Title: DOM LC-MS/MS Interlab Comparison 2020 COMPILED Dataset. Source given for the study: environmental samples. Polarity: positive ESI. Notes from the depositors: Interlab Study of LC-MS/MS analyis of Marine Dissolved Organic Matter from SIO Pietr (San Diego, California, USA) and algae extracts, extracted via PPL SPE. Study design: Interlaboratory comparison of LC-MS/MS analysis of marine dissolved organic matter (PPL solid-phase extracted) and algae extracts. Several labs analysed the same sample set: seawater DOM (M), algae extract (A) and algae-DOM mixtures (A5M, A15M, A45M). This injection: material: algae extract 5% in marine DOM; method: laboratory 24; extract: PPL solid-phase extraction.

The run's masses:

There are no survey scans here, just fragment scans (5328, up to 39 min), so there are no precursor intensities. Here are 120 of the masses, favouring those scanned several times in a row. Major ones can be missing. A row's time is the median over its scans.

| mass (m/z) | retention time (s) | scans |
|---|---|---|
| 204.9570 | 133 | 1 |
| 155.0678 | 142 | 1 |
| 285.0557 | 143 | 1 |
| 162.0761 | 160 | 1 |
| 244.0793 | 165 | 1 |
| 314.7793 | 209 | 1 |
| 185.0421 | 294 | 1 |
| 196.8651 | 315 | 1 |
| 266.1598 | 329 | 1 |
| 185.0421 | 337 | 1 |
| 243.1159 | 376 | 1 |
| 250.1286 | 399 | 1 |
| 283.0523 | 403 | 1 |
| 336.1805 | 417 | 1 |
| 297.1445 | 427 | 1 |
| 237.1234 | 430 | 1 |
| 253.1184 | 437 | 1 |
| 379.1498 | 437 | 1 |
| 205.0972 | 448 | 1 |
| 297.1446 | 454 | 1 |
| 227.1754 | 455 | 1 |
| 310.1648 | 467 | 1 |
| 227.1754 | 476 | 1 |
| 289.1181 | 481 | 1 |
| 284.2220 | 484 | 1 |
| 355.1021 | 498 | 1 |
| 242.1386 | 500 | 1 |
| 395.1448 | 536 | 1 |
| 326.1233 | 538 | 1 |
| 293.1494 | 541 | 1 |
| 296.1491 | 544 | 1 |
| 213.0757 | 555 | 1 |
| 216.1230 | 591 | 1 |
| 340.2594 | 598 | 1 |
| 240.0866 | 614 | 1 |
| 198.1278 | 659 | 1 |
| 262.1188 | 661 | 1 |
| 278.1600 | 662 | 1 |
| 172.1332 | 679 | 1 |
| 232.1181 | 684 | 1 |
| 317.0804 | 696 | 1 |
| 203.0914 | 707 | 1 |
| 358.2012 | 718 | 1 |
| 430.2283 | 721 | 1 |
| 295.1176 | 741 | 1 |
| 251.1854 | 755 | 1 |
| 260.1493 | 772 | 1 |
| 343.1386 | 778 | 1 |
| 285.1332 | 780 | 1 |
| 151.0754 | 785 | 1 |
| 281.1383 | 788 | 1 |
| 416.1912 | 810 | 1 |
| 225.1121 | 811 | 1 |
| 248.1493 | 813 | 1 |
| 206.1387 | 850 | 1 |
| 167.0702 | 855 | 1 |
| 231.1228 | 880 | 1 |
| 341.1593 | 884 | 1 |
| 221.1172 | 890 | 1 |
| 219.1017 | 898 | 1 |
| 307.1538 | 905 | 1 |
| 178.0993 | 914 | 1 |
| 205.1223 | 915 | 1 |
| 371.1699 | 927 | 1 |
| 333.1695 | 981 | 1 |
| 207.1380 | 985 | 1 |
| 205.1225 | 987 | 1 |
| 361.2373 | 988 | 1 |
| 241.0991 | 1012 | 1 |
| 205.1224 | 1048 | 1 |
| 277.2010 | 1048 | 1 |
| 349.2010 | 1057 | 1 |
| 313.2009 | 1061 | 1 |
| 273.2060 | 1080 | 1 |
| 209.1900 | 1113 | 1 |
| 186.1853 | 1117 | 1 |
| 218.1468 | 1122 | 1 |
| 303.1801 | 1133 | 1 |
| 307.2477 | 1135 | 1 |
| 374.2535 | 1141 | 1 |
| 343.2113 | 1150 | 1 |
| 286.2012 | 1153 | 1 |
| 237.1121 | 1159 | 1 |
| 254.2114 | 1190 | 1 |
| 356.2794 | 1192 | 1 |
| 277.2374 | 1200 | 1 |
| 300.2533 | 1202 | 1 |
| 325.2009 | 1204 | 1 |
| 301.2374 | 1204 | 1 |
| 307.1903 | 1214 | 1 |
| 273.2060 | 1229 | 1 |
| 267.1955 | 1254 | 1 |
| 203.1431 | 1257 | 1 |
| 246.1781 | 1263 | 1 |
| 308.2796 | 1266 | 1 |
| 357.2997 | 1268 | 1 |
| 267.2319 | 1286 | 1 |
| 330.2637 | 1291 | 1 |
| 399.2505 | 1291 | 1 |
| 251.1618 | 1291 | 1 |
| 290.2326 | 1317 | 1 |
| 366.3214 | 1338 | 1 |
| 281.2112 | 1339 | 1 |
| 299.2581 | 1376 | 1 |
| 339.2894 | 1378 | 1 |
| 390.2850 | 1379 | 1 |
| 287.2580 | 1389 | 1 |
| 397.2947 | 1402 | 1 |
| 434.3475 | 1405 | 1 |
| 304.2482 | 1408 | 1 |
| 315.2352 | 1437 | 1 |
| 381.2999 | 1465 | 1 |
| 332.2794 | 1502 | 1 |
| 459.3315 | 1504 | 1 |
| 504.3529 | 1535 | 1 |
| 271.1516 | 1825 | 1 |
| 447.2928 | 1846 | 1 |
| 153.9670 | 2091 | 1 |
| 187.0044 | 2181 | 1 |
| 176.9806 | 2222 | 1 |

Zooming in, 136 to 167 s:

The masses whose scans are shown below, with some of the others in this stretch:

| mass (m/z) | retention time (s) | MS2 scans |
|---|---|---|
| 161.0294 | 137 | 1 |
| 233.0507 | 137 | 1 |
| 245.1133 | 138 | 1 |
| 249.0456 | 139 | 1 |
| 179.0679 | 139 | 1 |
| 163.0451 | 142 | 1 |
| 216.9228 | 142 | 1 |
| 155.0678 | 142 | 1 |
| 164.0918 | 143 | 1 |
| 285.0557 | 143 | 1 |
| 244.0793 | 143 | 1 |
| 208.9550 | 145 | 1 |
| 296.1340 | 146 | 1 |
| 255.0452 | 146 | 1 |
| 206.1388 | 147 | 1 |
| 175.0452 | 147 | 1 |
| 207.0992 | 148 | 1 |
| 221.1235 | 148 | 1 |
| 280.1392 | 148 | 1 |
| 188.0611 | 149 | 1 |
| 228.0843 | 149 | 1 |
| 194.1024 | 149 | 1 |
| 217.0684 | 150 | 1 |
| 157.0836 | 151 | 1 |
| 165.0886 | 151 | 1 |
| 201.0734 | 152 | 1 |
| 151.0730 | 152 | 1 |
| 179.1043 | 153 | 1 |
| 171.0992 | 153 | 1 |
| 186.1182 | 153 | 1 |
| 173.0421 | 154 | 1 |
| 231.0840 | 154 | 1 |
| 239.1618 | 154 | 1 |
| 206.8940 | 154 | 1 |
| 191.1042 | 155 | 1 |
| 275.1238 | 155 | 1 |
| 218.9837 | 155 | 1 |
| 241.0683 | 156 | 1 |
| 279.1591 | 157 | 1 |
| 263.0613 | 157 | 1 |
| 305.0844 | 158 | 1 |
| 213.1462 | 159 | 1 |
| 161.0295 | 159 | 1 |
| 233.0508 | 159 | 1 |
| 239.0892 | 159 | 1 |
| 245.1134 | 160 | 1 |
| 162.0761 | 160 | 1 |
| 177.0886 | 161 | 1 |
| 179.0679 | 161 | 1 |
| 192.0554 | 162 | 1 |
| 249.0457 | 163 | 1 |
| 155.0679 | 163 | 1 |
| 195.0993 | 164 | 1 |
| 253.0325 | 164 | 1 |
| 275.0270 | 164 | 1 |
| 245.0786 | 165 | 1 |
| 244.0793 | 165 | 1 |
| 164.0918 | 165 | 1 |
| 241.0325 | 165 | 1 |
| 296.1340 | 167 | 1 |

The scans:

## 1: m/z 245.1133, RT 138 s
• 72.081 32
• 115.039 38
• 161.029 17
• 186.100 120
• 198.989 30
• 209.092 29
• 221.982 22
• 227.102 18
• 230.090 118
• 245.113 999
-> Likely palythine, COC1C(=N)CC(O)(CO)CC1=NCC(=O)O or a close isomer (C10H16N2O5, [M+H]+). (p = 0.71).
Peaks:
- 72.081: C4H10N+ (C6H7NO5 lost)
- 115.039: C5H7O3+ (C5H10N2O2 lost)
- 209.092: C10H13N2O3+ (2 H2O lost)
- 227.102: C10H15N2O4+ (H2O lost)
- 230.090: C9H14N2O5+•
- 245.113: precursor
Possible structures for C10H16N2O5 [M+H]+ (probability):
- palythine, COC1C(=N)CC(O)(CO)CC1=NCC(=O)O (0.41)
- none of these (0.59)

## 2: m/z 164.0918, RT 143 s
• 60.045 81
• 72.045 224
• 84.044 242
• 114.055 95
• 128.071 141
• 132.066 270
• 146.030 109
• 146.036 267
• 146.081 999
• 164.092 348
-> C6H14NO4+; most likely C6H13NO4 as [M+H]+. No structure assigned. (p = 0.94).
Peaks:
- 60.045: C2H6NO+ (C4H8O3 lost)
- 72.045: C3H6NO+ (C3H8O3 lost)
- 84.044: C4H6NO+
- 114.055: C5H8NO2+
- 128.071: C6H10NO2+ (2 H2O lost)
- 132.066: C5H10NO3+ (CH4O lost)
- 146.081: C6H12NO3+ (H2O lost)
- 164.092: precursor

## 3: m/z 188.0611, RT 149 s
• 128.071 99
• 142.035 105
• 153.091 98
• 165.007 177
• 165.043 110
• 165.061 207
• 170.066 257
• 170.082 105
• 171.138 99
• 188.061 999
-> By mass alone: 153.091 C9H13O2+, 128.071 C6H10NO2+.

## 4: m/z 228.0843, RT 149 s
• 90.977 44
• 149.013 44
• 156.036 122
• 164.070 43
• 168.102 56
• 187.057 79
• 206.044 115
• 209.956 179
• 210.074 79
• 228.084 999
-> Tentative composition C8H15NNaO5+. This spectrum alone may not be enough to confirm it.

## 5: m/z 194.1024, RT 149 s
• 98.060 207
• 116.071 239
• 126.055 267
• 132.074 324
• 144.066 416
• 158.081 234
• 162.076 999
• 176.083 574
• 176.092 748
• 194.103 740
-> Mass differences fit H2O to 176.092, CH4O to 162.076, 2 H2O to 158.081. By mass alone: 162.076 C6H12NO4+, 116.071 C5H10NO2+.

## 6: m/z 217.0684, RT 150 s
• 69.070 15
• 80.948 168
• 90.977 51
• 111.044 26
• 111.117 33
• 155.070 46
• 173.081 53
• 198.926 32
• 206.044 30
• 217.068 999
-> Tentative composition C7H14NaO6+. This ion alone may not settle the call.

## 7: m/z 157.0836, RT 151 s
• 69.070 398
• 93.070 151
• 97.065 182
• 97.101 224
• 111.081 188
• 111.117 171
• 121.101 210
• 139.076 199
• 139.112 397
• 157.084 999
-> C6H14NaO3+; most likely C6H14O3 as [M+Na]+. No structure assigned.

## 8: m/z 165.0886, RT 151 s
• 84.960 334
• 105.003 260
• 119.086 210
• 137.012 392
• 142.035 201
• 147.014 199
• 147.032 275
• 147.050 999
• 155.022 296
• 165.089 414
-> Unassigned.

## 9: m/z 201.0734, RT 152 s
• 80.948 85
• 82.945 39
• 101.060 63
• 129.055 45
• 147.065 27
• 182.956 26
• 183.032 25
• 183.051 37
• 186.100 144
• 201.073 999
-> Tentative composition C7H14NaO5+.

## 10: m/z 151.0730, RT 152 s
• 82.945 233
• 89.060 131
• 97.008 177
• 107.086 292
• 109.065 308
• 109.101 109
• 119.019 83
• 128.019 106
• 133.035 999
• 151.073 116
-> By mass alone: 109.065 C7H9O+, 89.060 C4H9O2+.

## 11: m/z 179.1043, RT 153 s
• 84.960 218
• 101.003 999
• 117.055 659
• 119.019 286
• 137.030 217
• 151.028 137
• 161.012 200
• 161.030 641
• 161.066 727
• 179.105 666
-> The ion is C9H16NaO2+. This ion alone may not settle the call. Some main peaks are unassigned, so the spectrum may be mixed.

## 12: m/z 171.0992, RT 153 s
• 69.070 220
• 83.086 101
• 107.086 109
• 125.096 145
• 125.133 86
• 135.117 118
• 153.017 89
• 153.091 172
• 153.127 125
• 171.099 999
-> No confident match or formula.

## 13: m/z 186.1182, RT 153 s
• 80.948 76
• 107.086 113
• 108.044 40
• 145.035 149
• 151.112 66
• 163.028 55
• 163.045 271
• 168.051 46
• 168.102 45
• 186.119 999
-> Tentative composition C8H18NaO3+. What was isolated is the M+1 isotope of that ion.

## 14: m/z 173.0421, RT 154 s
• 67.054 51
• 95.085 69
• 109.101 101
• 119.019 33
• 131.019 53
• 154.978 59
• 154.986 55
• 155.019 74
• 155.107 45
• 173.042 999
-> Not annotated.

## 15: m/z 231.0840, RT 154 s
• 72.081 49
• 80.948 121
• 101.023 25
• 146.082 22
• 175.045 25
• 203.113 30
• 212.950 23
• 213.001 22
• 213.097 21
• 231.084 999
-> By mass alone: 72.081 C4H10N+.

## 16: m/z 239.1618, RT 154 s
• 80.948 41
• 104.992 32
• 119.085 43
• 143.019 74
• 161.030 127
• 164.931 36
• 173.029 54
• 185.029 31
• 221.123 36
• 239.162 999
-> Tentative composition C12H24NaO3+. This ion alone may not settle the call.

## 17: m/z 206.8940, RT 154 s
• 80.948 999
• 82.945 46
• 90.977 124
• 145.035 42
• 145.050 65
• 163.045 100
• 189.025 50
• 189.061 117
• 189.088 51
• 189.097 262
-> Likely salt cluster ion: CHO2Cl2Na4+. (p = 0.93)

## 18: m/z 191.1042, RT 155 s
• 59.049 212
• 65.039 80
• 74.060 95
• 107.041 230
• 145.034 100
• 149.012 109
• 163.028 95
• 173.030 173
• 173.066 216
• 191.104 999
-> Tentative composition C10H16NaO2+.

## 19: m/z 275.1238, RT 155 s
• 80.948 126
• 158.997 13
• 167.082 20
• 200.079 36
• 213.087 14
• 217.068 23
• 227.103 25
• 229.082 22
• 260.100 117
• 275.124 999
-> C11H19N2O6+; most likely C11H18N2O6 as [M+H]+. No structure assigned. (p = 0.94). Class: Carboxylic acids and derivatives.
Peaks:
- 167.082: C8H11N2O2+ (C3H8O4 lost)
- 200.079: C8H12N2O4+•
- 213.087: C9H13N2O4+ (C2H6O2 lost)
- 227.103: C10H15N2O4+ (CH4O2 lost)
- 229.082: C9H13N2O5+ (C2H6O lost)
- 260.100: C10H16N2O6+•
- 275.124: precursor

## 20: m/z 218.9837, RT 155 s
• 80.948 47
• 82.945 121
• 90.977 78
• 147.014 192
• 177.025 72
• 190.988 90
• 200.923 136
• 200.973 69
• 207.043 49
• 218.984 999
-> Tentative composition C7H4N2NaO3S+. This spectrum alone may not be enough to confirm it.

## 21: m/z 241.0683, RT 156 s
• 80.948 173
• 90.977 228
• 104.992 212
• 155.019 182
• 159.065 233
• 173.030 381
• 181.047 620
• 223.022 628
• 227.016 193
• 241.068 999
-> The ion is C9H14NaO6+.

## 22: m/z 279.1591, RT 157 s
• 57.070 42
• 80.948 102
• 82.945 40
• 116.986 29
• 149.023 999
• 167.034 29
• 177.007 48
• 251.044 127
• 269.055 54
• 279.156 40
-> C16H23O4+; most likely C16H22O4 as [M+H]+. No structure assigned. (p = 0.82). Class: Benzene and substituted derivatives.
Peaks:
- 57.070: C4H9+
- 149.023: C8H5O3+ (C8H18O lost)
Possible structures for C16H22O4 [M+H]+ (probability):
- Diisobutyl phthalate, CC(C)COC(=O)c1ccccc1C(=O)OCC(C)C (0.11)
- Dibutyl phthalate, CCCCOC(=O)c1ccccc1C(=O)OCCCC (0.09)
- Octyl hydrogen phthalate, CCCCCCCCOC(=O)c1ccccc1C(=O)O (0.08)
- none of these (0.72)

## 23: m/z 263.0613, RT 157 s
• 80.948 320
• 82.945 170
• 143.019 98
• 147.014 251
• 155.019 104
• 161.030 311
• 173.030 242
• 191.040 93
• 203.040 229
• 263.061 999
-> Mass differences fit C2H4O2 to 203.040.

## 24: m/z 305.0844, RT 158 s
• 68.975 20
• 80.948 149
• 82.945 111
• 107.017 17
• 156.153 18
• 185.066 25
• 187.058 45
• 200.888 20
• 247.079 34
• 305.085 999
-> C10H18NaO9+; most likely C10H18O9 as [M+Na]+. No structure assigned.

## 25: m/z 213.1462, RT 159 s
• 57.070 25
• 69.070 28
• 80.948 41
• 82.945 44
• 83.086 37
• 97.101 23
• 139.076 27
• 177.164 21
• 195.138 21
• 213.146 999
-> Tentative composition C10H22NaO3+. This ion alone may not settle the call.

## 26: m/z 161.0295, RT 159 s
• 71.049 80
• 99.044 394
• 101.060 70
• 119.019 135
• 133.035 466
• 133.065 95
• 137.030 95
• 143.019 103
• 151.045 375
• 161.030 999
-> Mass differences fit H2O to 143.019, CO to 133.035, C2H2O to 119.019.

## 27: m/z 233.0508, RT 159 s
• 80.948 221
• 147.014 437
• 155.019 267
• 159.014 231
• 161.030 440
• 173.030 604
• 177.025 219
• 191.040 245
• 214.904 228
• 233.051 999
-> Mass differences fit C2H2O to 191.040, C2H4O2 to 173.030.

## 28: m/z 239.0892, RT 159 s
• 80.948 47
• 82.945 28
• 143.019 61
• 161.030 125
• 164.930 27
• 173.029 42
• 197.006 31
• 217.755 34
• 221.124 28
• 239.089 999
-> Tentative composition C10H16NaO5+. This ion alone may not settle the call.

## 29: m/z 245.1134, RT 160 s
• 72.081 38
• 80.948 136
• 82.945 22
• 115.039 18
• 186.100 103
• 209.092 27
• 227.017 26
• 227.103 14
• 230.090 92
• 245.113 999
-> The ion is C10H17N2O5+. (p = 0.99). Class: Carboxylic acids and derivatives.
Peaks:
- 72.081: C4H10N+ (C6H7NO5 lost)
- 115.039: C5H7O3+ (C5H10N2O2 lost)
- 209.092: C10H13N2O3+ (2 H2O lost)
- 227.103: C10H15N2O4+ (H2O lost)
- 230.090: C9H14N2O5+•
- 245.113: precursor

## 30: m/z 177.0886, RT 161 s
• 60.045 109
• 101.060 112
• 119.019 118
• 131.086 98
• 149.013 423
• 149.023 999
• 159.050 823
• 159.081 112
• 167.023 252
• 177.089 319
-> The ion is C9H14NaO2+. This ion alone may not settle the call.

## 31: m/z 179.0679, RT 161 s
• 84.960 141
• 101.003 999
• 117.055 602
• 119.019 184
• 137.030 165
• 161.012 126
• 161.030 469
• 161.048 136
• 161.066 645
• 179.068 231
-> By mass alone: 117.055 C5H9O3+.

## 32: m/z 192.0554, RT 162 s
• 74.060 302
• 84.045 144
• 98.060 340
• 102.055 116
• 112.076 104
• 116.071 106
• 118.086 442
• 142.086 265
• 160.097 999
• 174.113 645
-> By mass alone: 118.086 C5H12NO2+, 116.071 C5H10NO2+, 112.076 C6H10NO+, 102.055 C4H8NO2+, 98.060 C5H8NO+, 84.045 C4H6NO+, 74.060 C3H8NO+.

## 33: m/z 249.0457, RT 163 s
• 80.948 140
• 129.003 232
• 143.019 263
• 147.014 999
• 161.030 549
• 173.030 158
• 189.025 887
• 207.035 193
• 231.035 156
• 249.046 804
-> Mass differences fit H2O to 231.035, C2H2O to 207.035, C2H4O2 to 189.025. Tentative formulas, best first: C9H14ClN2O2S+ 0.43; C8H14N2O3PS+ 0.18.

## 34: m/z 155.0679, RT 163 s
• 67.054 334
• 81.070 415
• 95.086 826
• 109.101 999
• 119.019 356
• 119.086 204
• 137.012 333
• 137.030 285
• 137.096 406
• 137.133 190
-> Tentative composition C6H12NaO3+. Some main peaks are unassigned, so the spectrum may be mixed.

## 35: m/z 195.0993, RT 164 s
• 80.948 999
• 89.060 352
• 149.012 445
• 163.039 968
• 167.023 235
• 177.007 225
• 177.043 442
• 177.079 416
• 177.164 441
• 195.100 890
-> By mass alone: 89.060 C4H9O2+. Commonly read as 89.060 (polyethylene glycol unit), though other structures fit.

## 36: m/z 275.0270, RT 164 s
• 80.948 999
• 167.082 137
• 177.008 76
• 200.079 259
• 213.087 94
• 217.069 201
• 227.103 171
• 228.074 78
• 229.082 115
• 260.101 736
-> Unassigned.

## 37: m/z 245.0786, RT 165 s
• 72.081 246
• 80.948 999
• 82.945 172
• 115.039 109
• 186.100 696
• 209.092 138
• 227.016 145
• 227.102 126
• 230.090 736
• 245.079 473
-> The ion is C12H14NaO4+. This ion alone may not settle the call.

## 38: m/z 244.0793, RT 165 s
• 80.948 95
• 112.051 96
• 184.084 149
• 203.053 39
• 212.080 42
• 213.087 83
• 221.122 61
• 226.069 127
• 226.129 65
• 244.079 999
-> Tentative composition C8H15NNaO6+. This ion alone may not settle the call.

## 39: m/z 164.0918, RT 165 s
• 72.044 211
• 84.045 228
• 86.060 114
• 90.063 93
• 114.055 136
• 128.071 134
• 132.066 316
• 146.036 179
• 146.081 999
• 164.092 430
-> C6H14NO4+; most likely C6H13NO4 as [M+H]+. No structure assigned. (p = 0.95).
Peaks:
- 72.044: C3H6NO+ (C3H8O3 lost)
- 84.045: C4H6NO+
- 86.060: C4H8NO+ (C2H6O3 lost)
- 114.055: C5H8NO2+
- 128.071: C6H10NO2+ (2 H2O lost)
- 132.066: C5H10NO3+ (CH4O lost)
- 146.081: C6H12NO3+ (H2O lost)
- 164.092: precursor

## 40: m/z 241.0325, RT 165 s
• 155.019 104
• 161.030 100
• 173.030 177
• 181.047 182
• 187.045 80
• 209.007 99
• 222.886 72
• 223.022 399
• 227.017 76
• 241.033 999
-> Mass differences fit H2O to 223.022, CH4O to 209.007.

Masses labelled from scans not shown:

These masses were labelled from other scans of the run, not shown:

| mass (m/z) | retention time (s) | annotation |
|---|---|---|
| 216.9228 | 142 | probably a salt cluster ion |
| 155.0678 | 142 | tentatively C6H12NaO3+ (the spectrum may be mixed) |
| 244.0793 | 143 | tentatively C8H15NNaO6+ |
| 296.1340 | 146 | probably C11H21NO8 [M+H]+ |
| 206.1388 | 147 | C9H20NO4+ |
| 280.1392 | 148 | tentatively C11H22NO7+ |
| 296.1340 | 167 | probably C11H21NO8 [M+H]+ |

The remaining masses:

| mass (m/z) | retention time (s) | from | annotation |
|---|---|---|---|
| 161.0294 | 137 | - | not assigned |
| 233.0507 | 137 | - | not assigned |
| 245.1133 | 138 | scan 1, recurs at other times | likely palythine or an isomer, C10H16N2O5 [M+H]+ (perhaps background, or a peak's tail) |
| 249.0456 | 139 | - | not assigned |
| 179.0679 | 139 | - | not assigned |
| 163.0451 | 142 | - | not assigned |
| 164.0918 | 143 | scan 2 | probably C6H13NO4 [M+H]+ |
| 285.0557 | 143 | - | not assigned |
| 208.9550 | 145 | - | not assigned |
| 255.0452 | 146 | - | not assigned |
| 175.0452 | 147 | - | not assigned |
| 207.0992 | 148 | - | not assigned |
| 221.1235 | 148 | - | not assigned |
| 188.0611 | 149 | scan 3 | not assigned |
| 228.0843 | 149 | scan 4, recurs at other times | tentatively C8H15NNaO5+ (perhaps background, or a peak's tail) |
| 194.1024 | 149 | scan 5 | not assigned |
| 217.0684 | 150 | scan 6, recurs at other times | tentatively C7H14NaO6+ (perhaps background, or a peak's tail) |
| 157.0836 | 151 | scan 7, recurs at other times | probably C6H14O3 [M+Na]+ (perhaps background, or a peak's tail) |
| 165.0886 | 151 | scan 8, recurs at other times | not assigned (perhaps background, or a peak's tail) |
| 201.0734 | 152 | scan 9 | tentatively C7H14NaO5+ |
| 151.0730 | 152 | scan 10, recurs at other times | not assigned (perhaps background, or a peak's tail) |
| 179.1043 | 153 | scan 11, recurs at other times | probably C9H16NaO2+ (the spectrum may be mixed) (perhaps background, or a peak's tail) |
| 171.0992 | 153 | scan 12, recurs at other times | not assigned (perhaps background, or a peak's tail) |
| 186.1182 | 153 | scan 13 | perhaps an isotope peak of C8H18NaO3+ |
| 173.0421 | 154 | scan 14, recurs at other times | not assigned (perhaps background, or a peak's tail) |
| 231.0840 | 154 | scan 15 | not assigned |
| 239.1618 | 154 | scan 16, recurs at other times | tentatively C12H24NaO3+ (perhaps background, or a peak's tail) |
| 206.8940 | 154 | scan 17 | probably a salt cluster ion |
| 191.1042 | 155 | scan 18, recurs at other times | tentatively C10H16NaO2+ (perhaps background, or a peak's tail) |
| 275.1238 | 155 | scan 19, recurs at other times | probably C11H18N2O6 [M+H]+ (perhaps background, or a peak's tail) |
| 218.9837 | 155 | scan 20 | tentatively C7H4N2NaO3S+ |
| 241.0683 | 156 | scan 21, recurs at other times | probably C9H14NaO6+ (perhaps background, or a peak's tail) |
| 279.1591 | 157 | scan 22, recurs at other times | probably C16H22O4 [M+H]+ (perhaps background, or a peak's tail) |
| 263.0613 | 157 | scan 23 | not assigned |
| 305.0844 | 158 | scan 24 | probably C10H18O9 [M+Na]+ |
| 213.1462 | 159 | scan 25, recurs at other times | tentatively C10H22NaO3+ (perhaps background, or a peak's tail) |
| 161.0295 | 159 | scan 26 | not assigned |
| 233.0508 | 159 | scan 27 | not assigned |
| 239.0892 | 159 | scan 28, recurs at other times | tentatively C10H16NaO5+ (perhaps background, or a peak's tail) |
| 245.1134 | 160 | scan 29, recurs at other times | C10H17N2O5+ (perhaps background, or a peak's tail) |
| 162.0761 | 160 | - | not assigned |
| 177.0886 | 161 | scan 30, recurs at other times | probably C9H14NaO2+ (perhaps background, or a peak's tail) |
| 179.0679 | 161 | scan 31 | not assigned |
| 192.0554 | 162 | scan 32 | not assigned |
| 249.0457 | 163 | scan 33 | not assigned |
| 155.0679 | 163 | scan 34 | tentatively C6H12NaO3+ (the spectrum may be mixed) |
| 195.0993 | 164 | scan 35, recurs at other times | not assigned (perhaps background, or a peak's tail) |
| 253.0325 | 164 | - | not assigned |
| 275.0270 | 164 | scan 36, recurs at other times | not assigned (perhaps background, or a peak's tail) |
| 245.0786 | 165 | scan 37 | probably C12H14NaO4+ |
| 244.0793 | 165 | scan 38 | tentatively C8H15NNaO6+ |
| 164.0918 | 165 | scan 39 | probably C6H13NO4 [M+H]+ |
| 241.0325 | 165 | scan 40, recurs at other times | not assigned (perhaps background, or a peak's tail) |